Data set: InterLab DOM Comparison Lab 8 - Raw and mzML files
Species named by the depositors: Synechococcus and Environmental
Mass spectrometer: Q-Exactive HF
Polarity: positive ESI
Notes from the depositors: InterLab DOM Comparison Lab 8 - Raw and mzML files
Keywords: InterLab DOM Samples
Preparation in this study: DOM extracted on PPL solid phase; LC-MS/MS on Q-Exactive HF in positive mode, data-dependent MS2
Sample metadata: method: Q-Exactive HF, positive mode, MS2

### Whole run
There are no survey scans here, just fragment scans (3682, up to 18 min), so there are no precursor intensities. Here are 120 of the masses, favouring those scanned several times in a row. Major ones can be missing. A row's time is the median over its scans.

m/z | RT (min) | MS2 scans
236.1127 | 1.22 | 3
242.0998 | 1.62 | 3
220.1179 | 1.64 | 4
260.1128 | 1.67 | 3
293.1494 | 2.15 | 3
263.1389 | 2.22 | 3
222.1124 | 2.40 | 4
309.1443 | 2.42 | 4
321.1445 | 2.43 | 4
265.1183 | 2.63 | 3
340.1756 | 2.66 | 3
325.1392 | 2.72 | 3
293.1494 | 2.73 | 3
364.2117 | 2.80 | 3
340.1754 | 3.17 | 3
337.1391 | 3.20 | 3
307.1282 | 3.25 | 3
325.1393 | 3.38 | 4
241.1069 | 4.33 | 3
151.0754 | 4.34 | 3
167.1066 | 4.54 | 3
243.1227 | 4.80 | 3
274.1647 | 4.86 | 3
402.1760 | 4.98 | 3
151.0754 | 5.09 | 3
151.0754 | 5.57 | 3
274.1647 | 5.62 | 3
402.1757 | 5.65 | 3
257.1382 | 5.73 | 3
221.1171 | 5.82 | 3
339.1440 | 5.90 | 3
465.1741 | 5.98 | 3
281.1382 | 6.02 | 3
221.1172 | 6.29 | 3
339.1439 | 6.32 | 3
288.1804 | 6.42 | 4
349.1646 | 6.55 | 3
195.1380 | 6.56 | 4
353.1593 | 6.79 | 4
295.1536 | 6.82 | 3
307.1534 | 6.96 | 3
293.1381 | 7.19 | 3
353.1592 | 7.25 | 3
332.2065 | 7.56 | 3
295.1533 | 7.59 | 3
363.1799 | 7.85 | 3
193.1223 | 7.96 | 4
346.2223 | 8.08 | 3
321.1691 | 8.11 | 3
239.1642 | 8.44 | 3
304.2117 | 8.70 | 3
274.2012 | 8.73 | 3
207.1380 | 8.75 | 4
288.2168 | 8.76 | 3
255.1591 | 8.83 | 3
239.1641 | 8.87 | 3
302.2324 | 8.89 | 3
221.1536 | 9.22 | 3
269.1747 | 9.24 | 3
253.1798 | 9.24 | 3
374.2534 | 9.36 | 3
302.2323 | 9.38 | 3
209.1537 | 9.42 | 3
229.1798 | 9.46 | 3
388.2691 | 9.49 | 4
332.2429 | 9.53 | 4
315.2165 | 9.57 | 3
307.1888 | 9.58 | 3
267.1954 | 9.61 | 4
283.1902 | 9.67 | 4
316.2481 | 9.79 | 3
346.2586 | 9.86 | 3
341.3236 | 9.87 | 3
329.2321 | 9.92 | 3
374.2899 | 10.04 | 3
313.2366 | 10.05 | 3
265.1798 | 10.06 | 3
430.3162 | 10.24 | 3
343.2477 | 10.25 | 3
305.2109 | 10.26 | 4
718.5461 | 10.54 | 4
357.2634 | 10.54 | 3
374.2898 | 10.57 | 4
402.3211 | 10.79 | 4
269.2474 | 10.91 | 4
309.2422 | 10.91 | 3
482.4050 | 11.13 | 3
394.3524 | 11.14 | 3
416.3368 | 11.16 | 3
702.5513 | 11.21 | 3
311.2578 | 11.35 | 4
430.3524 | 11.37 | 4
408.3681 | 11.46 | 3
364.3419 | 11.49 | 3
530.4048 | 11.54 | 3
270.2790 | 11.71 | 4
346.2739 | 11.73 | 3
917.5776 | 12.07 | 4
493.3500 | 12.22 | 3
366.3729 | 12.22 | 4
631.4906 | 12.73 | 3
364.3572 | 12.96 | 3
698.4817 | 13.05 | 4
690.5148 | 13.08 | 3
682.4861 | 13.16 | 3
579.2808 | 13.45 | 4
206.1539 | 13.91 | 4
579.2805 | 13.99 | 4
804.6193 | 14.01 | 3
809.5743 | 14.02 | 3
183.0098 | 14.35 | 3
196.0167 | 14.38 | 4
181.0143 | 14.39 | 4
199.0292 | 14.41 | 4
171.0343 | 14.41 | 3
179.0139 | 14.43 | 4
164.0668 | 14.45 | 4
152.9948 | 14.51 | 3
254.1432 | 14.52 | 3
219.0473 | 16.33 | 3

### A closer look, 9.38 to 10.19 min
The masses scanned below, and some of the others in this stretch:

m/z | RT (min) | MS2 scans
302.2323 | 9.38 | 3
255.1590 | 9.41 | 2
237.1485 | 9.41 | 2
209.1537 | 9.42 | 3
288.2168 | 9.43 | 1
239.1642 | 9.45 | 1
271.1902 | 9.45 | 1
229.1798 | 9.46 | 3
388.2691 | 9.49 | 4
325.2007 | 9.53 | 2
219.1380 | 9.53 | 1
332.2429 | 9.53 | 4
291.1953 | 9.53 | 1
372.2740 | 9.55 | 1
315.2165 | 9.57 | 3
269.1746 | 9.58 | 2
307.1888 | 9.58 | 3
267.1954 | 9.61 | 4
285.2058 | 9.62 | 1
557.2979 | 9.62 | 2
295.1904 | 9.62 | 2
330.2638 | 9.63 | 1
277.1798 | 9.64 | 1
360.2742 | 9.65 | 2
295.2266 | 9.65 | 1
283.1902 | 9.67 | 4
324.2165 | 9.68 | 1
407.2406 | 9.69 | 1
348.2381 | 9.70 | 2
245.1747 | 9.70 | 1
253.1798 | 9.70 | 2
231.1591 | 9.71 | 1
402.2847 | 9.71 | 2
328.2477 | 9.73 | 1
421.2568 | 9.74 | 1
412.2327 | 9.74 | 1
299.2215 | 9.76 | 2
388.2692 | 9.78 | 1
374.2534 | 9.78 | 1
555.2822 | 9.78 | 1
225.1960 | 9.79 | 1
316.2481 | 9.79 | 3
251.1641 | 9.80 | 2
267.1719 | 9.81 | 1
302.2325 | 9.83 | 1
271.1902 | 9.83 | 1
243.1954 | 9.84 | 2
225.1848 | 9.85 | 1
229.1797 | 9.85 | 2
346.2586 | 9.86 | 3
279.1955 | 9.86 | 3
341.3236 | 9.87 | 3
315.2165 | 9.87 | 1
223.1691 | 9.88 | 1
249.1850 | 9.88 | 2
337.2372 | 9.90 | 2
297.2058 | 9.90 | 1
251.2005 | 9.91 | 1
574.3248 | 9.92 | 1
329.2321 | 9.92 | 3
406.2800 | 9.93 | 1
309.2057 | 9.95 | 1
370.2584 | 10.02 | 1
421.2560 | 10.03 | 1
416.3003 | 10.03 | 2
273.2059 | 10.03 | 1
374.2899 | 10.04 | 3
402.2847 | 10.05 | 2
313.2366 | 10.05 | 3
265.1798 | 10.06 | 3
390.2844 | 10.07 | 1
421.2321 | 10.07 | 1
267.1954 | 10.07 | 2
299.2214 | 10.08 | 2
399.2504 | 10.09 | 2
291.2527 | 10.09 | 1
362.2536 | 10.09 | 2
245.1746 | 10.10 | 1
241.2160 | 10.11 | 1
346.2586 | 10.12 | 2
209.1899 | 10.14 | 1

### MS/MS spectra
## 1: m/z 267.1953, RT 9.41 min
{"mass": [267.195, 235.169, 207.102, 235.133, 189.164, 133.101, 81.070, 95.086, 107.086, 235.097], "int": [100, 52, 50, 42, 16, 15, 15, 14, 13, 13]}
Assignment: The ion is C16H27O3+. Estimated probability 1.00.
Peaks: 267.195: C16H27O3+ (precursor); 235.169: C15H23O2+ (CH4O lost); 189.164: C14H21+ (C2H6O3 lost); 133.101: C10H13+; 107.086: C8H11+; 95.086: C7H11+; 81.070: C6H9+

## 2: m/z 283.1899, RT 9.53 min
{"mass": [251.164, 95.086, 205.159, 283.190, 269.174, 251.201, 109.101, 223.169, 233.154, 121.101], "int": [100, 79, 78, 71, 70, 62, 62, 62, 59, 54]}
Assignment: The ion is C16H27O4+. Estimated probability 0.99.
Peaks: 283.190: C16H27O4+ (precursor); 269.174: C15H25O4+ (CH2 lost); 251.164: C15H23O3+ (CH4O lost); 233.154: C15H21O2+; 223.169: C14H23O2+ (C2H4O2 lost); 205.159: C14H21O+ (C2H6O3 lost); 121.101: C9H13+; 109.101: C8H13+; 95.086: C7H11+

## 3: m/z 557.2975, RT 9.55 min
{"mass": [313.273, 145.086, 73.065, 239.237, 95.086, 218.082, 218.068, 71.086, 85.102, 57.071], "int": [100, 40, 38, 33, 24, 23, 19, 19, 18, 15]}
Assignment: A weak lead: SQMG 16:0, C25H48O11S, [M+H]+. Estimated probability 0.69.
Peaks: 313.273: C19H37O3+; 239.237: C16H31O+; 145.086: C7H13O3+; 95.086: C7H11+; 85.102: C6H13+; 73.065: C4H9O+; 71.086: C5H11+; 57.071: C4H9+

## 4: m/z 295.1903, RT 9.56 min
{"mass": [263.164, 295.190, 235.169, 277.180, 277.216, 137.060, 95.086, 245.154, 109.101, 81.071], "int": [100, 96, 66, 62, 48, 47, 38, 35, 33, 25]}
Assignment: The ion is C17H27O4+. Estimated probability 1.00.
Peaks: 295.190: C17H27O4+ (precursor); 277.180: C17H25O3+ (H2O lost); 263.164: C16H23O3+ (CH4O lost); 245.154: C16H21O2+; 235.169: C15H23O2+ (C2H4O2 lost); 137.060: C8H9O2+; 109.101: C8H13+; 95.086: C7H11+; 81.071: C6H9+

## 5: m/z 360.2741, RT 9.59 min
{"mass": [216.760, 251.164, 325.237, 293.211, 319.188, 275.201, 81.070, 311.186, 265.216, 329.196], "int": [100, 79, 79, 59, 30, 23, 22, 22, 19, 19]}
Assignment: Likely formula C19H34O5 ([M+NH4]+, ion C19H38NO5+). Estimated probability 0.85.
Peaks: 325.237: C19H33O4+ (H2O + NH3 lost); 293.211: C18H29O3+; 275.201: C18H27O2+; 265.216: C17H29O2+; 81.070: C6H9+

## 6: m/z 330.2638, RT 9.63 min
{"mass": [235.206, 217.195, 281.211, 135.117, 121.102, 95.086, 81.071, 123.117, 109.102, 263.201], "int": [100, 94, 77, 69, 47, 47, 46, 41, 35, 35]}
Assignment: The ion is C18H36NO4+. Estimated probability 1.00.
Peaks: 281.211: C17H29O3+; 263.201: C17H27O2+; 235.206: C16H27O+; 217.195: C16H25+; 135.117: C10H15+; 123.117: C9H15+; 121.102: C9H13+; 109.102: C8H13+; 95.086: C7H11+; 81.071: C6H9+

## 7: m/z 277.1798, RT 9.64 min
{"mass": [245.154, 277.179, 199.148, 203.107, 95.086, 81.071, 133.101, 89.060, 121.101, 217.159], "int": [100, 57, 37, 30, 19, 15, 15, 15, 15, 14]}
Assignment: The ion is C17H25O3+. Estimated probability 1.00.
Peaks: 277.179: C17H25O3+ (precursor); 245.154: C16H21O2+ (CH4O lost); 217.159: C15H21O+ (C2H4O2 lost); 203.107: C13H15O2+ (C4H10O lost); 199.148: C15H19+ (C2H6O3 lost); 133.101: C10H13+; 121.101: C9H13+; 95.086: C7H11+; 81.071: C6H9+

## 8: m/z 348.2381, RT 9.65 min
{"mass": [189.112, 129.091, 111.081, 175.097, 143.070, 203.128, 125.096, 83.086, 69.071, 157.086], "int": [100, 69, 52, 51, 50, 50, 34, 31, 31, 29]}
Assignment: Likely formula C17H30O6 ([M+NH4]+, ion C17H34NO6+). Estimated probability 0.73.
Peaks: 203.128: C10H19O4+; 189.112: C9H17O4+; 175.097: C8H15O4+; 157.086: C8H13O3+; 143.070: C7H11O3+; 129.091: C7H13O2+; 125.096: C8H13O+; 111.081: C7H11O+; 83.086: C6H11+; 69.071: C5H9+

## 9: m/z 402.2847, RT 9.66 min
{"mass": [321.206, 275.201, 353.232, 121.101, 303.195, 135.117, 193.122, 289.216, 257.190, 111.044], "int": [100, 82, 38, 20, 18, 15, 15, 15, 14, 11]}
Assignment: Likely formula C21H36O6 ([M+NH4]+, ion C21H40NO6+). Estimated probability 0.99.
Peaks: 353.232: C20H33O5+; 321.206: C19H29O4+; 303.195: C19H27O3+; 275.201: C18H27O2+; 257.190: C18H25O+; 193.122: C12H17O2+; 135.117: C10H15+; 121.101: C9H13+; 111.044: C6H7O2+

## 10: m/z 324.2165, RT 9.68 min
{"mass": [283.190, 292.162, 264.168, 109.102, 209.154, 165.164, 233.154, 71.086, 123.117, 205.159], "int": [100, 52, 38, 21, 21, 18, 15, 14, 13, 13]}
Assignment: The ion is C18H30NO4+. Estimated probability 0.92.
Peaks: 283.190: C16H27O4+ (C2H3N lost); 233.154: C15H21O2+ (C3H9NO2 lost); 209.154: C13H21O2+; 205.159: C14H21O+; 165.164: C12H21+; 123.117: C9H15+; 109.102: C8H13+; 71.086: C5H11+

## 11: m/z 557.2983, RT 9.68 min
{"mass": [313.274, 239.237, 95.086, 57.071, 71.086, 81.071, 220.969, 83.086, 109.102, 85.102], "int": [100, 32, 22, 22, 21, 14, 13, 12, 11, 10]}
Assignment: Likely the lipid SQMG 16:0 (C25H48O11S, [M+H]+). Estimated probability 0.71.
Peaks: 313.274: C19H37O3+; 239.237: C16H31O+; 109.102: C8H13+; 95.086: C7H11+; 85.102: C6H13+; 83.086: C6H11+; 81.071: C6H9+; 71.086: C5H11+; 57.071: C4H9+

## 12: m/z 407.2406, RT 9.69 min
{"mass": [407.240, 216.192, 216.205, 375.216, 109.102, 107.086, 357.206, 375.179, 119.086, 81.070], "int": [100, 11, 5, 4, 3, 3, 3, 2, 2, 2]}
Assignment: Comes out with scan 9, and the two masses fit one molecule, C21H36O6, as [M+NH4]+ there and [M+Na]+ here. The ion is then C21H36NaO6+.
Peaks: 407.240: C21H36NaO6+ (precursor); 375.216: C20H32NaO5+ (CH4O lost); 119.086: C9H11+; 109.102: C8H13+; 107.086: C8H11+; 81.070: C6H9+

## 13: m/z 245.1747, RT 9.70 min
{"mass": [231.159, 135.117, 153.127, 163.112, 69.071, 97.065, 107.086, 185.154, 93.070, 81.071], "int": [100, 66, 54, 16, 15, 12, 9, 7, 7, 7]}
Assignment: Likely formula C13H24O4 ([M+H]+, ion C13H25O4+). Estimated probability 1.00. Likely class: Fatty Acyls.
Ranked candidates for C13H24O4 [M+H]+: Dimethyl undecanedioate, COC(=O)CCCCCCCCCC(=O)OC (0.14); 12-methoxy-12-oxododecanoic acid, COC(=O)CCCCCCCCCCC(=O)O (0.04); other (0.82)
Peaks: 231.159: C12H23O4+ (CH2 lost); 185.154: C11H21O2+ (C2H4O2 lost); 163.112: C11H15O+; 153.127: C10H17O+ (C3H8O3 lost); 135.117: C10H15+; 107.086: C8H11+; 97.065: C6H9O+; 93.070: C7H9+; 81.071: C6H9+; 69.071: C5H9+

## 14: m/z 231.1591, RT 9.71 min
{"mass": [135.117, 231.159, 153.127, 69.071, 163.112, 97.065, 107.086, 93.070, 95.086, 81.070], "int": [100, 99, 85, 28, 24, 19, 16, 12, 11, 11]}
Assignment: The ion is C12H23O4+. Estimated probability 1.00.
Peaks: 231.159: C12H23O4+ (precursor); 163.112: C11H15O+; 153.127: C10H17O+ (C2H6O3 lost); 135.117: C10H15+; 107.086: C8H11+; 97.065: C6H9O+; 95.086: C7H11+; 93.070: C7H9+; 81.070: C6H9+; 69.071: C5H9+

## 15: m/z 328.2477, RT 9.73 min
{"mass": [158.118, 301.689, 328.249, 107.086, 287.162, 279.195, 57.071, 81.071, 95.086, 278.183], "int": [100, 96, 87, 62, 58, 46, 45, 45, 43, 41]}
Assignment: Ion formula probably C18H34NO4+. Estimated probability 0.89.
Peaks: 328.249: C18H34NO4+ (precursor); 279.195: C17H27O3+; 158.118: C8H16NO2+; 107.086: C8H11+; 95.086: C7H11+; 81.071: C6H9+; 57.071: C4H9+

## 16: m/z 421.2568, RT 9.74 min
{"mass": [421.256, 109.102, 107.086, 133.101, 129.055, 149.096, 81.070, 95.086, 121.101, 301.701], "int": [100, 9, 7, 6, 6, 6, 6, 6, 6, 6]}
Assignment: Likely formula C22H38O6 ([M+Na]+, ion C22H38NaO6+). This ion alone may not settle the call. Estimated probability 0.87.
Peaks: 421.256: C22H38NaO6+ (precursor); 149.096: C10H13O+; 133.101: C10H13+; 129.055: C6H9O3+; 121.101: C9H13+; 109.102: C8H13+; 107.086: C8H11+; 95.086: C7H11+; 81.070: C6H9+

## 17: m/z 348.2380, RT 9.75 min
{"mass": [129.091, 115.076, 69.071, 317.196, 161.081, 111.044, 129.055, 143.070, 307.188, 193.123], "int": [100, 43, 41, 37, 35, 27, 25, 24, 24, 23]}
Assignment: Likely formula C17H30O6 ([M+NH4]+, ion C17H34NO6+). Estimated probability 0.79.
Peaks: 317.196: C16H29O6+ (CH5N lost); 161.081: C7H13O4+; 143.070: C7H11O3+; 129.091: C7H13O2+; 129.055: C6H9O3+; 115.076: C6H11O2+; 111.044: C6H7O2+; 69.071: C5H9+

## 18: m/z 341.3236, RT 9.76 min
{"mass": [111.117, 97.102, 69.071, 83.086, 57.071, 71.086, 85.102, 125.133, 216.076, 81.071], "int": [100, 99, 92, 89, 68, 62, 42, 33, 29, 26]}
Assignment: Ion formula probably C22H45S+. Estimated probability 0.63.
Ranked candidates: 1-ethylsulfanyl-3,7,11,15-tetramethylhexadec-2-ene, CCSCC=C(C)CCCC(C)CCCC(C)CCCC(C)C as [M+H]+ (0.21); CC(=CC[S+](C)C)CCCC(C)CCCC(C)CCCC(C)C as [M]+ (0.07); other (0.72)
Peaks: 125.133: C9H17+; 111.117: C8H15+; 97.102: C7H13+; 85.102: C6H13+; 83.086: C6H11+; 81.071: C6H9+; 71.086: C5H11+; 69.071: C5H9+; 57.071: C4H9+

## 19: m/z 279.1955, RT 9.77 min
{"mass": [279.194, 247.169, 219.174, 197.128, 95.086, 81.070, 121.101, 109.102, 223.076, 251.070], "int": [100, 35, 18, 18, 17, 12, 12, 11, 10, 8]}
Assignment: Mass differences fit CH4O to 247.169, C2H4O2 to 219.174. Fragments with one fitting formula: 121.101 C9H13+, 109.102 C8H13+, 95.086 C7H11+, 81.070 C6H9+. No confident formula. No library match.

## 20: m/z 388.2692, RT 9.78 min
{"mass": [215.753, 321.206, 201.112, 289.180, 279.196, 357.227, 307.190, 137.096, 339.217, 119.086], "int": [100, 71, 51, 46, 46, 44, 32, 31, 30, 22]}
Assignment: Likely formula C20H34O6 ([M+NH4]+, ion C20H38NO6+). Estimated probability 0.95.
Peaks: 357.227: C19H33O6+ (CH5N lost); 339.217: C19H31O5+; 321.206: C19H29O4+; 307.190: C18H27O4+; 289.180: C18H25O3+; 279.196: C17H27O3+; 201.112: C10H17O4+; 137.096: C9H13O+; 119.086: C9H11+

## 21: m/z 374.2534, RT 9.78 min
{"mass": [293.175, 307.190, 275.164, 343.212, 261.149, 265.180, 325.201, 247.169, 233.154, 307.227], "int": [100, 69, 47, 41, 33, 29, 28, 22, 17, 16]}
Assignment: The ion is C19H36NO6+. Estimated probability 0.99.
Peaks: 343.212: C18H31O6+ (CH5N lost); 325.201: C18H29O5+; 307.190: C18H27O4+; 293.175: C17H25O4+; 275.164: C17H23O3+; 265.180: C16H25O3+; 261.149: C16H21O3+; 247.169: C16H23O2+

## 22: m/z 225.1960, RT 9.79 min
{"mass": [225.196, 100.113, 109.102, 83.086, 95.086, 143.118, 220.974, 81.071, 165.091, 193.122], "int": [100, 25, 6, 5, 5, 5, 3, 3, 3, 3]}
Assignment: Likely formula C13H24N2O ([M+H]+, ion C13H25N2O+). Estimated probability 0.97.
Ranked candidates for C13H24N2O [M+H]+: Dicyclohexylurea, O=C(NC1CCCCC1)NC1CCCCC1 (0.10); other (0.90)
Peaks: 225.196: C13H25N2O+ (precursor); 143.118: C7H15N2O+ (C6H10 lost); 109.102: C8H13+; 100.113: C6H14N+; 95.086: C7H11+; 83.086: C6H11+; 81.071: C6H9+

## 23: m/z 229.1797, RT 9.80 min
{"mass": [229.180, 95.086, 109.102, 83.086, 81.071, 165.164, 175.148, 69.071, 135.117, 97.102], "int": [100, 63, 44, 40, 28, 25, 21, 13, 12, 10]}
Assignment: The ion is C13H25O3+. Estimated probability 1.00.
Peaks: 229.180: C13H25O3+ (precursor); 175.148: C13H19+ (3 H2O lost); 165.164: C12H21+ (CH2O2 + H2O lost); 135.117: C10H15+; 109.102: C8H13+; 97.102: C7H13+; 95.086: C7H11+; 83.086: C6H11+; 81.071: C6H9+; 69.071: C5H9+

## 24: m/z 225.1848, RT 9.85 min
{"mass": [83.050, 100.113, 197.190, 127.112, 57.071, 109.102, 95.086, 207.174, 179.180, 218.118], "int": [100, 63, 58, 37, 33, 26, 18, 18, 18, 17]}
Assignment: The ion is C14H25O2+. Estimated probability 0.98.
Peaks: 207.174: C14H23O+ (H2O lost); 197.190: C13H25O+ (CO lost); 179.180: C13H23+ (CH2O2 lost); 127.112: C8H15O+ (C6H10O lost); 109.102: C8H13+; 95.086: C7H11+; 83.050: C5H7O+; 57.071: C4H9+

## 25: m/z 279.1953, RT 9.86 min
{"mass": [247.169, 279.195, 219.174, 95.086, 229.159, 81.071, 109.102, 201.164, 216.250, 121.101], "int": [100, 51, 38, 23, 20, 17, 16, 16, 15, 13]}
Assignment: The ion is C17H27O3+. Estimated probability 1.00.
Peaks: 279.195: C17H27O3+ (precursor); 247.169: C16H23O2+ (CH4O lost); 229.159: C16H21O+; 219.174: C15H23O+ (C2H4O2 lost); 201.164: C15H21+ (C2H6O3 lost); 121.101: C9H13+; 109.102: C8H13+; 95.086: C7H11+; 81.071: C6H9+

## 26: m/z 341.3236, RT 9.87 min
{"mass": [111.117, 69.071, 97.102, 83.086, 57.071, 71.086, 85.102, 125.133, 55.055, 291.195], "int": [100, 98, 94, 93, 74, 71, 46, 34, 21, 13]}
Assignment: Ion formula probably C22H45S+. Estimated probability 0.63.
Ranked candidates: 1-ethylsulfanyl-3,7,11,15-tetramethylhexadec-2-ene, CCSCC=C(C)CCCC(C)CCCC(C)CCCC(C)C as [M+H]+ (0.21); CC(=CC[S+](C)C)CCCC(C)CCCC(C)CCCC(C)C as [M]+ (0.07); other (0.72)
Peaks: 125.133: C9H17+; 111.117: C8H15+; 97.102: C7H13+; 85.102: C6H13+; 83.086: C6H11+; 71.086: C5H11+; 69.071: C5H9+; 57.071: C4H9+; 55.055: C4H7+

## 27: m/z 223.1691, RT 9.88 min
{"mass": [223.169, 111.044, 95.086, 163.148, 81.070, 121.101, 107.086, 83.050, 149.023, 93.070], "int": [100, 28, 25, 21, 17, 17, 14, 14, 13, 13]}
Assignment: The ion is C14H23O2+. Estimated probability 1.00.
Peaks: 223.169: C14H23O2+ (precursor); 163.148: C12H19+ (C2H4O2 lost); 121.101: C9H13+; 111.044: C6H7O2+; 107.086: C8H11+; 95.086: C7H11+; 93.070: C7H9+; 83.050: C5H7O+; 81.070: C6H9+

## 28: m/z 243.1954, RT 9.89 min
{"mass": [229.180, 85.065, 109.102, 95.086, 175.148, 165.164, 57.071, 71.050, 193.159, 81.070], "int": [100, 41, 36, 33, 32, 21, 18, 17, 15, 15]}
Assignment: Likely formula C14H26O3 ([M+H]+, ion C14H27O3+). Estimated probability 0.99.
Ranked candidates for C14H26O3 [M+H]+: methyl 11-oxotridecanoate, CCC(=O)CCCCCCCCCC(=O)OC (0.14); other (0.86)
Peaks: 229.180: C13H25O3+ (CH2 lost); 193.159: C13H21O+; 175.148: C13H19+; 165.164: C12H21+ (C2H6O3 lost); 109.102: C8H13+; 95.086: C7H11+; 85.065: C5H9O+; 81.070: C6H9+; 71.050: C4H7O+; 57.071: C4H9+

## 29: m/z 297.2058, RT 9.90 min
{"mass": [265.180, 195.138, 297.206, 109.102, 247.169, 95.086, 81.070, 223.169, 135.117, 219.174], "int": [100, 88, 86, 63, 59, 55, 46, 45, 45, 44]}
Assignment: The ion is C17H29O4+. Estimated probability 0.94.
Peaks: 297.206: C17H29O4+ (precursor); 265.180: C16H25O3+ (CH4O lost); 247.169: C16H23O2+; 223.169: C14H23O2+ (C3H6O2 lost); 219.174: C15H23O+ (C2H6O3 lost); 195.138: C12H19O2+; 135.117: C10H15+; 109.102: C8H13+; 95.086: C7H11+; 81.070: C6H9+

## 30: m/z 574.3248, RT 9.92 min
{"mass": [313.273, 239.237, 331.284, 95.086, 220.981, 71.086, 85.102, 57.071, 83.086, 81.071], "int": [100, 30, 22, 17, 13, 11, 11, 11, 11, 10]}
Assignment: A weak lead: SQMG 16:0, C25H48O11S, [M+NH4]+. Estimated probability 0.56.
Peaks: 331.284: C19H39O4+; 313.273: C19H37O3+; 239.237: C16H31O+; 95.086: C7H11+; 85.102: C6H13+; 83.086: C6H11+; 81.071: C6H9+; 71.086: C5H11+; 57.071: C4H9+

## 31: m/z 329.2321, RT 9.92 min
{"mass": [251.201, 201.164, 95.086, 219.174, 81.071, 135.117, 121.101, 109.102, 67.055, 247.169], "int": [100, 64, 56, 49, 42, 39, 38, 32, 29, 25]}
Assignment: Likely formula C18H32O5 ([M+H]+, ion C18H33O5+). Estimated probability 0.90.
Peaks: 251.201: C16H27O2+ (C2H6O3 lost); 247.169: C16H23O2+; 219.174: C15H23O+; 201.164: C15H21+; 135.117: C10H15+; 121.101: C9H13+; 109.102: C8H13+; 95.086: C7H11+; 81.071: C6H9+; 67.055: C5H7+

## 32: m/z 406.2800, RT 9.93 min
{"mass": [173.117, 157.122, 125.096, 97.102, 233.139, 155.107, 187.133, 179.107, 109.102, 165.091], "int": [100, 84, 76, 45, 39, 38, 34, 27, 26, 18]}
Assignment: Likely formula C20H36O7 ([M+NH4]+, ion C20H40NO7+). Estimated probability 0.90.
Peaks: 233.139: C11H21O5+; 187.133: C10H19O3+; 179.107: C11H15O2+; 173.117: C9H17O3+; 165.091: C10H13O2+; 157.122: C9H17O2+; 155.107: C9H15O2+; 125.096: C8H13O+; 109.102: C8H13+; 97.102: C7H13+

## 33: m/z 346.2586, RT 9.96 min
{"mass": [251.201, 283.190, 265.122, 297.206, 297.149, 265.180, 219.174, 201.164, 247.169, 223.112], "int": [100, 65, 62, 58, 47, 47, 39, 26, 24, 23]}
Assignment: Elutes with scan 31, and the two masses fit one molecule, C18H32O5, as [M+H]+ there and [M+NH4]+ here. That would make the ion C18H36NO5+.
Peaks: 297.206: C17H29O4+; 283.190: C16H27O4+; 265.180: C16H25O3+; 251.201: C16H27O2+; 247.169: C16H23O2+; 219.174: C15H23O+; 201.164: C15H21+

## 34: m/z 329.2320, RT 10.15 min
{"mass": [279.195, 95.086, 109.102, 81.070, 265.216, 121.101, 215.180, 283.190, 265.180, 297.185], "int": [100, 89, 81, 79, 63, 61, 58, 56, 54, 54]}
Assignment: Likely formula C18H32O5 ([M+H]+, ion C18H33O5+). Estimated probability 0.85.
Peaks: 283.190: C16H27O4+ (C2H6O lost); 279.195: C17H27O3+; 265.216: C17H29O2+ (CH2O2 + H2O lost); 265.180: C16H25O3+; 215.180: C16H23+; 121.101: C9H13+; 109.102: C8H13+; 95.086: C7H11+; 81.070: C6H9+

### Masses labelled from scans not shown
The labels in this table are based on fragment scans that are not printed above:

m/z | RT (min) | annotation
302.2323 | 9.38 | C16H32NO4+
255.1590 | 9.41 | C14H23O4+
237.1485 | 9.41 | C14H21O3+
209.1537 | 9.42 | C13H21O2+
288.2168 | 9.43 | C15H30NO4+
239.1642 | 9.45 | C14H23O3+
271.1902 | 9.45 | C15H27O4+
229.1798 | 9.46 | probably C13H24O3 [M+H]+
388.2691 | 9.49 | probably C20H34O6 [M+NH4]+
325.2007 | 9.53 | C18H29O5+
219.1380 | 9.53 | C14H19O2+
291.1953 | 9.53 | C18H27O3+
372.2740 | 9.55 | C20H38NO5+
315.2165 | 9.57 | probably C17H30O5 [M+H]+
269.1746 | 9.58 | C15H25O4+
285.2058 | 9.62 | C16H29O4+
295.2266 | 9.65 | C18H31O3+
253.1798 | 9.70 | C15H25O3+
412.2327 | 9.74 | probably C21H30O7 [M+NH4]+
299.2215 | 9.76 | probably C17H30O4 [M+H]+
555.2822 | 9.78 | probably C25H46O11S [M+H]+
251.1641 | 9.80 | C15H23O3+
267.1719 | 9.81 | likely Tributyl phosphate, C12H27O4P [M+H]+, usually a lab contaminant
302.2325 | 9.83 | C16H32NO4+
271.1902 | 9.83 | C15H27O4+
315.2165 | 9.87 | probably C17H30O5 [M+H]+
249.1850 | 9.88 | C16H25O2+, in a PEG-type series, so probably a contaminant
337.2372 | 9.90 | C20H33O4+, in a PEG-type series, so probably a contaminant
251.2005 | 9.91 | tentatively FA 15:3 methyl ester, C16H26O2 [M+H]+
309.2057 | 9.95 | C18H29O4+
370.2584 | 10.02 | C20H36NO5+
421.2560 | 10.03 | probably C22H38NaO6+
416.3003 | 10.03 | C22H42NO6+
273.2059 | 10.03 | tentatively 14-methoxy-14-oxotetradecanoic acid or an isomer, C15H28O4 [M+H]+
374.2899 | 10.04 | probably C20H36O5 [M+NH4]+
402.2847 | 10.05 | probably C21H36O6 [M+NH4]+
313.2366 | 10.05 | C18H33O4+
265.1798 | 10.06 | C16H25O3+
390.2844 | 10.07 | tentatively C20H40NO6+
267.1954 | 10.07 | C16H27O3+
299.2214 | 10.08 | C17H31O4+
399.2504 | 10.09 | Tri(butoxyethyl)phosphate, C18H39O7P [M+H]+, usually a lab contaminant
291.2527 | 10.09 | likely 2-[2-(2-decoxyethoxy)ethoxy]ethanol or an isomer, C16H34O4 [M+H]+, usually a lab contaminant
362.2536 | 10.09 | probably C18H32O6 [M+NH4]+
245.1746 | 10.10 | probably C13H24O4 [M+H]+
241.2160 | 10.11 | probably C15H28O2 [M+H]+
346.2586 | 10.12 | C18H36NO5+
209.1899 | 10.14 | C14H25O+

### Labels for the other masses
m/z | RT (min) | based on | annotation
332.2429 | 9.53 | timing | probably [M+NH4]+ of the molecule that gives 315.2165 (C17H30O5)
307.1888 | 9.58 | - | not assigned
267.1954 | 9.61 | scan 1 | C16H27O3+
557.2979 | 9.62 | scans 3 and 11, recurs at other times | likely SQMG 16:0, C25H48O11S [M+H]+ (perhaps background, or a peak's tail)
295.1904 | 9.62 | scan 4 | C17H27O4+
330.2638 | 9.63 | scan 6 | C18H36NO4+
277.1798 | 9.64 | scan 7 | C17H25O3+
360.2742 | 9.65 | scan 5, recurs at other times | probably C19H34O5 [M+NH4]+ (perhaps background, or a peak's tail)
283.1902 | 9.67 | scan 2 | C16H27O4+
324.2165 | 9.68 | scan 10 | C18H30NO4+
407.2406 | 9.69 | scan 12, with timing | probably [M+Na]+ of the molecule that gives 402.2847 (C21H36O6)
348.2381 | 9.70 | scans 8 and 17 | probably C17H30O6 [M+NH4]+
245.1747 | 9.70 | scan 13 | probably C13H24O4 [M+H]+
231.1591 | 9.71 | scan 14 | C12H23O4+
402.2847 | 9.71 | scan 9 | probably C21H36O6 [M+NH4]+
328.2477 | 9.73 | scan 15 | tentatively C18H34NO4+
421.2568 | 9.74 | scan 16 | probably C22H38O6 [M+Na]+
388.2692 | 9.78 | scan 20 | probably C20H34O6 [M+NH4]+
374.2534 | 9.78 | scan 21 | C19H36NO6+
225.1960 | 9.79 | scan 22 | probably C13H24N2O [M+H]+
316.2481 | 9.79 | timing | probably [M+NH4]+ of the molecule that gives 299.2215 (C17H30O4)
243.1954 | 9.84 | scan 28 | probably C14H26O3 [M+H]+
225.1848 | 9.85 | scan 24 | C14H25O2+
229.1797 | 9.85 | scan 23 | C13H25O3+
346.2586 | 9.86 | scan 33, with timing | probably [M+NH4]+ of the molecule that gives 329.2321 (C18H32O5)
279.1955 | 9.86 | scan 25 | C17H27O3+
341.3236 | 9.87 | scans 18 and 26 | tentatively C22H45S+
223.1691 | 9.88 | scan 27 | C14H23O2+
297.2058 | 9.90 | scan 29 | C17H29O4+
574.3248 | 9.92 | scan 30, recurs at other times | tentatively SQMG 16:0, C25H48O11S [M+NH4]+ (perhaps background, or a peak's tail)
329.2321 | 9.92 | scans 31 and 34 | probably C18H32O5 [M+H]+
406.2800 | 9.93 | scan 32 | probably C20H36O7 [M+NH4]+
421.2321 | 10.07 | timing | probably [M+Na]+ of the molecule that gives 399.2504 (Tri(butoxyethyl)phosphate), usually a lab contaminant

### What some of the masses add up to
- At 9.57 min, 2 masses probably come from one molecule, C17H30O5: 315.2165 [M+H]+ and 332.2429 [M+NH4]+.
- At 9.71 min, 2 masses probably come from one molecule, C21H36O6: 402.2847 [M+NH4]+ and 407.2406 [M+Na]+.
- At 9.76 min, 2 masses probably come from one molecule, C17H30O4: 299.2215 [M+H]+ and 316.2481 [M+NH4]+.
- At 9.92 min, 2 masses probably come from one molecule, C18H32O5: 329.2321 [M+H]+ and 346.2586 [M+NH4]+.
- At 10.09 min, 2 masses probably come from one molecule, Tri(butoxyethyl)phosphate (C18H39O7P), usually a lab contaminant: 399.2504 [M+H]+ and 421.2321 [M+Na]+.